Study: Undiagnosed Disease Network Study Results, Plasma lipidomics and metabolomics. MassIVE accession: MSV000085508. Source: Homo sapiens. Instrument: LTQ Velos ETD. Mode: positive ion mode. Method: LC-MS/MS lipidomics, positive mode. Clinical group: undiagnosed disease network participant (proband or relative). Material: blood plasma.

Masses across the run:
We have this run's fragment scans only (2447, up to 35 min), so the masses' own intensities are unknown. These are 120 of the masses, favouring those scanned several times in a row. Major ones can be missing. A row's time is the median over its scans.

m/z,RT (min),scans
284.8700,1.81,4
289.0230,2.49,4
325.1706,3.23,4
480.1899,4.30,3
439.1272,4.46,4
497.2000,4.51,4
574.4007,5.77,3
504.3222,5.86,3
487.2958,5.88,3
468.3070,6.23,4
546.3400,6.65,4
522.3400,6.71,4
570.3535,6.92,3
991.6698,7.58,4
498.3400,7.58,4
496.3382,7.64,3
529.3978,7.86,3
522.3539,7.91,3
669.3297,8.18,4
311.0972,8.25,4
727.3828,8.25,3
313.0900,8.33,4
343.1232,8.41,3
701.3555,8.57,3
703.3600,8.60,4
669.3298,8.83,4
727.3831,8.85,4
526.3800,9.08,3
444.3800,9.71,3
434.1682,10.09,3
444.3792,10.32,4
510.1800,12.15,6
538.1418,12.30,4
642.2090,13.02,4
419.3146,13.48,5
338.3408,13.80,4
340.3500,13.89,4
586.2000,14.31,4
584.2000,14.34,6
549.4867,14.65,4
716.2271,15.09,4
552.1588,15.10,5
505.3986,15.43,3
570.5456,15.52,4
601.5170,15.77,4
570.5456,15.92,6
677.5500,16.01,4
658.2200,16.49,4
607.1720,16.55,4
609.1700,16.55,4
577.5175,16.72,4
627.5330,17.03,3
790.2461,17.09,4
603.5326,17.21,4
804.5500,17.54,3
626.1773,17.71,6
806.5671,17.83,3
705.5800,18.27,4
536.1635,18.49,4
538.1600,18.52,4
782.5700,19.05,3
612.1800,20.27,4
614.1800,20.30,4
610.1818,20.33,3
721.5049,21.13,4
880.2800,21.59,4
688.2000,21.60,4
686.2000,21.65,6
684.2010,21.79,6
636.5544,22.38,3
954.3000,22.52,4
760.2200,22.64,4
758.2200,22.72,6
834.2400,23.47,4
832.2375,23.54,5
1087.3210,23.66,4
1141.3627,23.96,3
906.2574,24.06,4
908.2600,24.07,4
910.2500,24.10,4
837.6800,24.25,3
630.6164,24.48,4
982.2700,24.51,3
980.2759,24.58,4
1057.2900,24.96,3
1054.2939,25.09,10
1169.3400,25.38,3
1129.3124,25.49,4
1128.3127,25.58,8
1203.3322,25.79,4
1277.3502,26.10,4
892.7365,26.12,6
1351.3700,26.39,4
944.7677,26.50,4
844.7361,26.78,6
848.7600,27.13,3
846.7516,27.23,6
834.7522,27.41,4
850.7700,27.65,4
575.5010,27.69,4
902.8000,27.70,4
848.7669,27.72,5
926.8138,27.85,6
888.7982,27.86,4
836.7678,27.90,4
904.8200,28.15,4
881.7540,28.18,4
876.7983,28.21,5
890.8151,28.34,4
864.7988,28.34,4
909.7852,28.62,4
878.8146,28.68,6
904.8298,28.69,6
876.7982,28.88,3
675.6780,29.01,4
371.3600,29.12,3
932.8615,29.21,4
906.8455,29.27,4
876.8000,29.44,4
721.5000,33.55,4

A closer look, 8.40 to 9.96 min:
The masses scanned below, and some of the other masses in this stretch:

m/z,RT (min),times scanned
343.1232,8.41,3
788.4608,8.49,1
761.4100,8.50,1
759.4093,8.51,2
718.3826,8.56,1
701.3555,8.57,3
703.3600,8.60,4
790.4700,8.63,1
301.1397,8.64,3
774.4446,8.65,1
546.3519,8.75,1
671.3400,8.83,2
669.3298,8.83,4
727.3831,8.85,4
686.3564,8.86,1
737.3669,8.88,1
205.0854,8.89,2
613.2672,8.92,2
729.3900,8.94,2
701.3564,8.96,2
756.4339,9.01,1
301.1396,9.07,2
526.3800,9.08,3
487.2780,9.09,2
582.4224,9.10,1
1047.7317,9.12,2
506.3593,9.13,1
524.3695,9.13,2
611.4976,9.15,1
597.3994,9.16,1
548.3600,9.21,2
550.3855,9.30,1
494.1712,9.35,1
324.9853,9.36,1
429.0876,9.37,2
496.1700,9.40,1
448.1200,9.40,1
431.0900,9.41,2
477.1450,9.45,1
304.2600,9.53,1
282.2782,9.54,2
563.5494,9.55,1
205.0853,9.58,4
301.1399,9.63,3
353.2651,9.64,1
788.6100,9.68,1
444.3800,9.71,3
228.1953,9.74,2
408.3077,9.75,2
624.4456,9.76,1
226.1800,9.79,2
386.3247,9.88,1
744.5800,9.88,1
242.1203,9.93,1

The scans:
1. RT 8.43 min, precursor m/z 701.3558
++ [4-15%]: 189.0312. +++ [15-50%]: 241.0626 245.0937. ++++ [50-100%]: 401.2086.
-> Ion formula probably C35H59O10P2+.
Peaks:
- 401.2086 C20H34O6P+
- 245.0937 C11H18O4P+
- 241.0626 C11H14O4P+
- 189.0312 C7H10O4P+

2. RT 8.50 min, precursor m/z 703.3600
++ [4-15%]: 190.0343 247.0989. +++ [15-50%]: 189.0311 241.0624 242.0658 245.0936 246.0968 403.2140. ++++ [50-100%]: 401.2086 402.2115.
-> Ion formula probably C35H59O10P2+. What was isolated is the M+2 isotope of that ion.

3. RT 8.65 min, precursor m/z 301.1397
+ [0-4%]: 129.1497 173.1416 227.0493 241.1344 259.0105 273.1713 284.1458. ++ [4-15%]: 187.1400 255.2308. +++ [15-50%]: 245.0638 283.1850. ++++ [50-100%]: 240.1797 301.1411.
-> Composition C16H22NaO4+; not identified further. Another ion of the same compound would help confirm this.

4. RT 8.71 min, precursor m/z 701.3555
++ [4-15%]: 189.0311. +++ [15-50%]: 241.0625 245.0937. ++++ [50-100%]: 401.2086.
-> Ion formula probably C35H59O10P2+.
Peaks:
- 401.2086 C20H34O6P+
- 245.0937 C11H18O4P+
- 241.0625 C11H14O4P+
- 189.0311 C7H10O4P+

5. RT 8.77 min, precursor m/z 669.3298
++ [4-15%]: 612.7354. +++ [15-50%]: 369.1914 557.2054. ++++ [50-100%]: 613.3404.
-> Tentative formulas, best first: C30H53O16+, score 0.71. The first would be C30H52O16 as [M+H]+. Under C30H53O16+: fragments: 613.3404 C28H53O14+, 557.2054 C22H37O16+, 369.1914 C19H29O7+.

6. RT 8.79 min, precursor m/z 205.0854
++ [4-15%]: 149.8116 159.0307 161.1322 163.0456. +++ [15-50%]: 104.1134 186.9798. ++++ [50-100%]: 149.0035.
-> Ion formula probably C12H13O3+. A better scan would help confirm this. Much of the strong signal is not assigned to this ion.

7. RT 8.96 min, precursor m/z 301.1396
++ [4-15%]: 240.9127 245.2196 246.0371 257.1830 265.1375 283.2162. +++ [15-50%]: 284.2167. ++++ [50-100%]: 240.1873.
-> Ion formula probably C16H22NaO4+. A better scan would help confirm this.

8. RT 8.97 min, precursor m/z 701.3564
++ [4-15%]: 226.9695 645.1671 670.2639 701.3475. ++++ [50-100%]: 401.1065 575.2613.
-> Ion formula probably C35H59O10P2+. A better scan would help confirm this. Much of the strong signal is not assigned to this ion.

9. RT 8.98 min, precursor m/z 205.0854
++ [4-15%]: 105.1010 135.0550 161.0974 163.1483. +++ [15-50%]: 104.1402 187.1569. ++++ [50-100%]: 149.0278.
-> Ion formula probably C12H13O3+. A better scan would help confirm this. Much of the strong signal is not assigned to this ion.

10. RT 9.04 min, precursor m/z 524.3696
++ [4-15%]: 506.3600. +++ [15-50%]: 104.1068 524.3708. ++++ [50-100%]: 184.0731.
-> Lipid: LPC 18:0 (C26H54NO7P, [M+H]+).
Peaks:
- 524.3708 C26H55NO7P+ precursor
- 506.3600 C26H53NO6P+ (H2O lost)
- 184.0731 C5H15NO4P+
- 104.1068 C5H14NO+

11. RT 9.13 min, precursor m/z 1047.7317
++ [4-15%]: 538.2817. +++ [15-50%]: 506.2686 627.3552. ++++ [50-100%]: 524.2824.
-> Appears at about the same time as scan 10, and the two masses fit one molecule, C26H54NO7P, as [M+H]+ there and [2M+H]+ here. So this ion is probably C52H109N2O14P2+.

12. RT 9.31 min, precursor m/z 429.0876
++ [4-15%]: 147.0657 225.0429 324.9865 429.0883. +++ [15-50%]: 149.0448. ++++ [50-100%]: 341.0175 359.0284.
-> Likely siloxane background ion.

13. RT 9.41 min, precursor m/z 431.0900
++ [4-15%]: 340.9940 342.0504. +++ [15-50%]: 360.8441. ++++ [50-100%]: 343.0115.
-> Likely inorganic or metal-containing ion. A better scan would help confirm this.

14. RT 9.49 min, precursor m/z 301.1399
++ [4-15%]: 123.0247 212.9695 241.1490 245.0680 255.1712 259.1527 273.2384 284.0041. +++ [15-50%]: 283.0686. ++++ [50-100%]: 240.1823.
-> Ion formula probably C16H22NaO4+. A better scan would help confirm this.

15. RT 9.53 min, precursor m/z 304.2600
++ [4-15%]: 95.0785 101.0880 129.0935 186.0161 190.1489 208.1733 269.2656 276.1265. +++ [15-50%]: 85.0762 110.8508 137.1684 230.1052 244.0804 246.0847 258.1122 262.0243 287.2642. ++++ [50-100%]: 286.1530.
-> Ion formula probably C18H35NNaO+. Another ion of the same compound would help confirm this.

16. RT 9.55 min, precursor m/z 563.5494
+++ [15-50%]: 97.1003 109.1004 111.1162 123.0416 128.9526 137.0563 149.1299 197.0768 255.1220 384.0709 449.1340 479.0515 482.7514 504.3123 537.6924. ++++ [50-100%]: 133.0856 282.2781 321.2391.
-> Ion formula probably C36H71N2O2+. Much of the strong signal is not assigned to this ion.

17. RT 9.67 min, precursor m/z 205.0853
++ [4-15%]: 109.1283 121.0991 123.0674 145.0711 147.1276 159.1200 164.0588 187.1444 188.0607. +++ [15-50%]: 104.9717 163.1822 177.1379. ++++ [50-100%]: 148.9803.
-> Ion formula probably C12H13O3+. A better scan would help confirm this. Much of the strong signal is not assigned to this ion.

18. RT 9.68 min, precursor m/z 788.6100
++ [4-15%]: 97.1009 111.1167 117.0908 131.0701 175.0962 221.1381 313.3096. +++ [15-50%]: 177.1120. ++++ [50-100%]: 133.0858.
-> [M+NH4]+ of C40H82O13; a weak lead is CCCCCCCCCCCCCCCCOCCOCCOCCOCCOCCOCCOCCOCCOCCOCCOCCOCCO or something close to it. Likely class: Organooxygen compounds.
Peaks:
- 313.3096 C20H41O2+
- 221.1381 C10H21O5+
- 177.1120 C8H17O4+
- 175.0962 C8H15O4+
- 133.0858 C6H13O3+
- 131.0701 C6H11O3+
- 117.0908 C6H13O2+
- 111.1167 C8H15+
- 97.1009 C7H13+

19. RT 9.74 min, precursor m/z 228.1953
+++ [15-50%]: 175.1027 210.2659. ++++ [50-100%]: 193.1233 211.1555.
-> Composition C13H26NO2+; not identified further. A better scan would help confirm this. Much of the strong signal is not assigned to this ion.

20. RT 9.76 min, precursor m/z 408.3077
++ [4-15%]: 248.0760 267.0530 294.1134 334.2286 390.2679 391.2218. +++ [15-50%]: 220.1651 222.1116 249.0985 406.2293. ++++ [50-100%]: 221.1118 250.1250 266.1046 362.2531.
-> Ion formula probably C22H43NNaO4+. Another ion of the same compound would help confirm this. Much of the strong signal is not assigned to this ion.

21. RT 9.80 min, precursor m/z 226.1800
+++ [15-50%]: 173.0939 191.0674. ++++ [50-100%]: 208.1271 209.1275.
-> Composition C13H24NO2+; not identified further. A better scan would help confirm this. Much of the strong signal is not assigned to this ion.

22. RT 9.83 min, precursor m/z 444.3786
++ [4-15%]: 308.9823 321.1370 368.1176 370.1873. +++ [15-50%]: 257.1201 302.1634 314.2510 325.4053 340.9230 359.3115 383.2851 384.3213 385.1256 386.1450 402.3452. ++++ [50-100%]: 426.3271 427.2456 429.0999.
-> Ion formula probably C24H50N3O4+. A better scan would help confirm this. Much of the strong signal is not assigned to this ion.

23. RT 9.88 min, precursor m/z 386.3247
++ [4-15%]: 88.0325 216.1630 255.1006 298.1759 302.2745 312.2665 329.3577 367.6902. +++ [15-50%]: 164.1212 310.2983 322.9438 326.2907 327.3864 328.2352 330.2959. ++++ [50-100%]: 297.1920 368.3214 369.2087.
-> Ion formula probably C22H44NO4+.

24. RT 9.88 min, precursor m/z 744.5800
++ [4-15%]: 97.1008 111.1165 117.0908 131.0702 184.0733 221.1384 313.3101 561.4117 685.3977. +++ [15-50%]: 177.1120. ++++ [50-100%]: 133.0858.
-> [M+NH4]+ of C38H78O12; a weak lead is CCCCCCCCCCCCCCCCOCCOCCOCCOCCOCCOCCOCCOCCOCCOCCOCCO or something close to it. Likely class: Organooxygen compounds.
Peaks:
- 313.3101 C20H41O2+
- 221.1384 C10H21O5+
- 177.1120 C8H17O4+
- 133.0858 C6H13O3+
- 131.0702 C6H11O3+
- 117.0908 C6H13O2+
- 111.1165 C8H15+
- 97.1008 C7H13+

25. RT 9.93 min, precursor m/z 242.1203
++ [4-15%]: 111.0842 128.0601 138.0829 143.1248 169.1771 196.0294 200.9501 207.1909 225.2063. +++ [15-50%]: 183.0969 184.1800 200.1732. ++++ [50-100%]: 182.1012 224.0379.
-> Ion formula probably C12H20NO2S+. A better scan would help confirm this. Much of the strong signal is not assigned to this ion.

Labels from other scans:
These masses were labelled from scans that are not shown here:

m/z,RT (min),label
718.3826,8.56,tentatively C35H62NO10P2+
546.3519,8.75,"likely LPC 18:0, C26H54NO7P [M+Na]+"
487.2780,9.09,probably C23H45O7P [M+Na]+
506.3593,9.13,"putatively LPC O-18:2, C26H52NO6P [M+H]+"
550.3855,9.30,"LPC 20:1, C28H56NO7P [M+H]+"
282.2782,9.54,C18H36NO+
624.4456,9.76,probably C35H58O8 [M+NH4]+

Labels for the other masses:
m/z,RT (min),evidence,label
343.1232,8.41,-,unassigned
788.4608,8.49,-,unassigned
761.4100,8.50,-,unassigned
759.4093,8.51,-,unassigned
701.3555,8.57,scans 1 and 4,tentatively C35H59O10P2+
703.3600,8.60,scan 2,perhaps an isotope peak of C35H59O10P2+
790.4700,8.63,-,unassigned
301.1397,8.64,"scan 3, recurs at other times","probably C16H22NaO4+ (perhaps background, or a peak's tail)"
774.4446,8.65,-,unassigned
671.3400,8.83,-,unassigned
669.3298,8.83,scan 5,unassigned
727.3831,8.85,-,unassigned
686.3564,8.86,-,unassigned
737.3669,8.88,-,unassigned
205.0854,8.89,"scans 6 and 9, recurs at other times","tentatively C12H13O3+ (the spectrum may be mixed) (perhaps background, or a peak's tail)"
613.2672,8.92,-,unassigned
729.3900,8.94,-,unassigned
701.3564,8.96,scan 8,tentatively C35H59O10P2+ (the spectrum may be mixed)
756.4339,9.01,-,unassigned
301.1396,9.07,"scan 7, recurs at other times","tentatively C16H22NaO4+ (perhaps background, or a peak's tail)"
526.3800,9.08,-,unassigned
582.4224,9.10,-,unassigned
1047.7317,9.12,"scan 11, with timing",probably [2M+H]+ of the molecule that gives 524.3695 (LPC 18:0)
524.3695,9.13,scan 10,"LPC 18:0, C26H54NO7P [M+H]+"
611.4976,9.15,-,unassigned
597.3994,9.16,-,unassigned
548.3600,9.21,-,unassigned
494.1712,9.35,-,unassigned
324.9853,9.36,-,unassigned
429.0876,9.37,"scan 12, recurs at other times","probably a siloxane background ion (perhaps background, or a peak's tail)"
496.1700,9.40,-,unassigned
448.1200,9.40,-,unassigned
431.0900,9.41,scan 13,probably an inorganic or metal-containing ion
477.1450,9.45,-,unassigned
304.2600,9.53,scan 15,tentatively C18H35NNaO+
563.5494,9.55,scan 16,tentatively C36H71N2O2+ (the spectrum may be mixed)
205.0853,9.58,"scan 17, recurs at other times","tentatively C12H13O3+ (the spectrum may be mixed) (perhaps background, or a peak's tail)"
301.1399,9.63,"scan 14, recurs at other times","tentatively C16H22NaO4+ (perhaps background, or a peak's tail)"
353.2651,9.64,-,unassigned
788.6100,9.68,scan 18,"tentatively CCCCCCCCCCCCCCCCOCCOCCOCCOCCOCCOCCOCCOCCOCCOCCOCCOCCO or an isomer, C40H82O13 [M+NH4]+, usually a lab contaminant"
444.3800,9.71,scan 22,tentatively C24H50N3O4+ (the spectrum may be mixed)
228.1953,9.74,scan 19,probably C13H26NO2+ (the spectrum may be mixed)
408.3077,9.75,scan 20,tentatively C22H43NNaO4+ (the spectrum may be mixed)
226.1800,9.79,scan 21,probably C13H24NO2+ (the spectrum may be mixed)
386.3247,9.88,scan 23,tentatively C22H44NO4+
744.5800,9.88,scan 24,"tentatively CCCCCCCCCCCCCCCCOCCOCCOCCOCCOCCOCCOCCOCCOCCOCCOCCO or an isomer, C38H78O12 [M+NH4]+, usually a lab contaminant"
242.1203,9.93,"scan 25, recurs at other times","tentatively C12H20NO2S+ (the spectrum may be mixed) (perhaps background, or a peak's tail)"

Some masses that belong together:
- At 9.13 min, 2 masses probably come from one molecule, LPC 18:0 (C26H54NO7P): 524.3695 [M+H]+ and 1047.7317 [2M+H]+.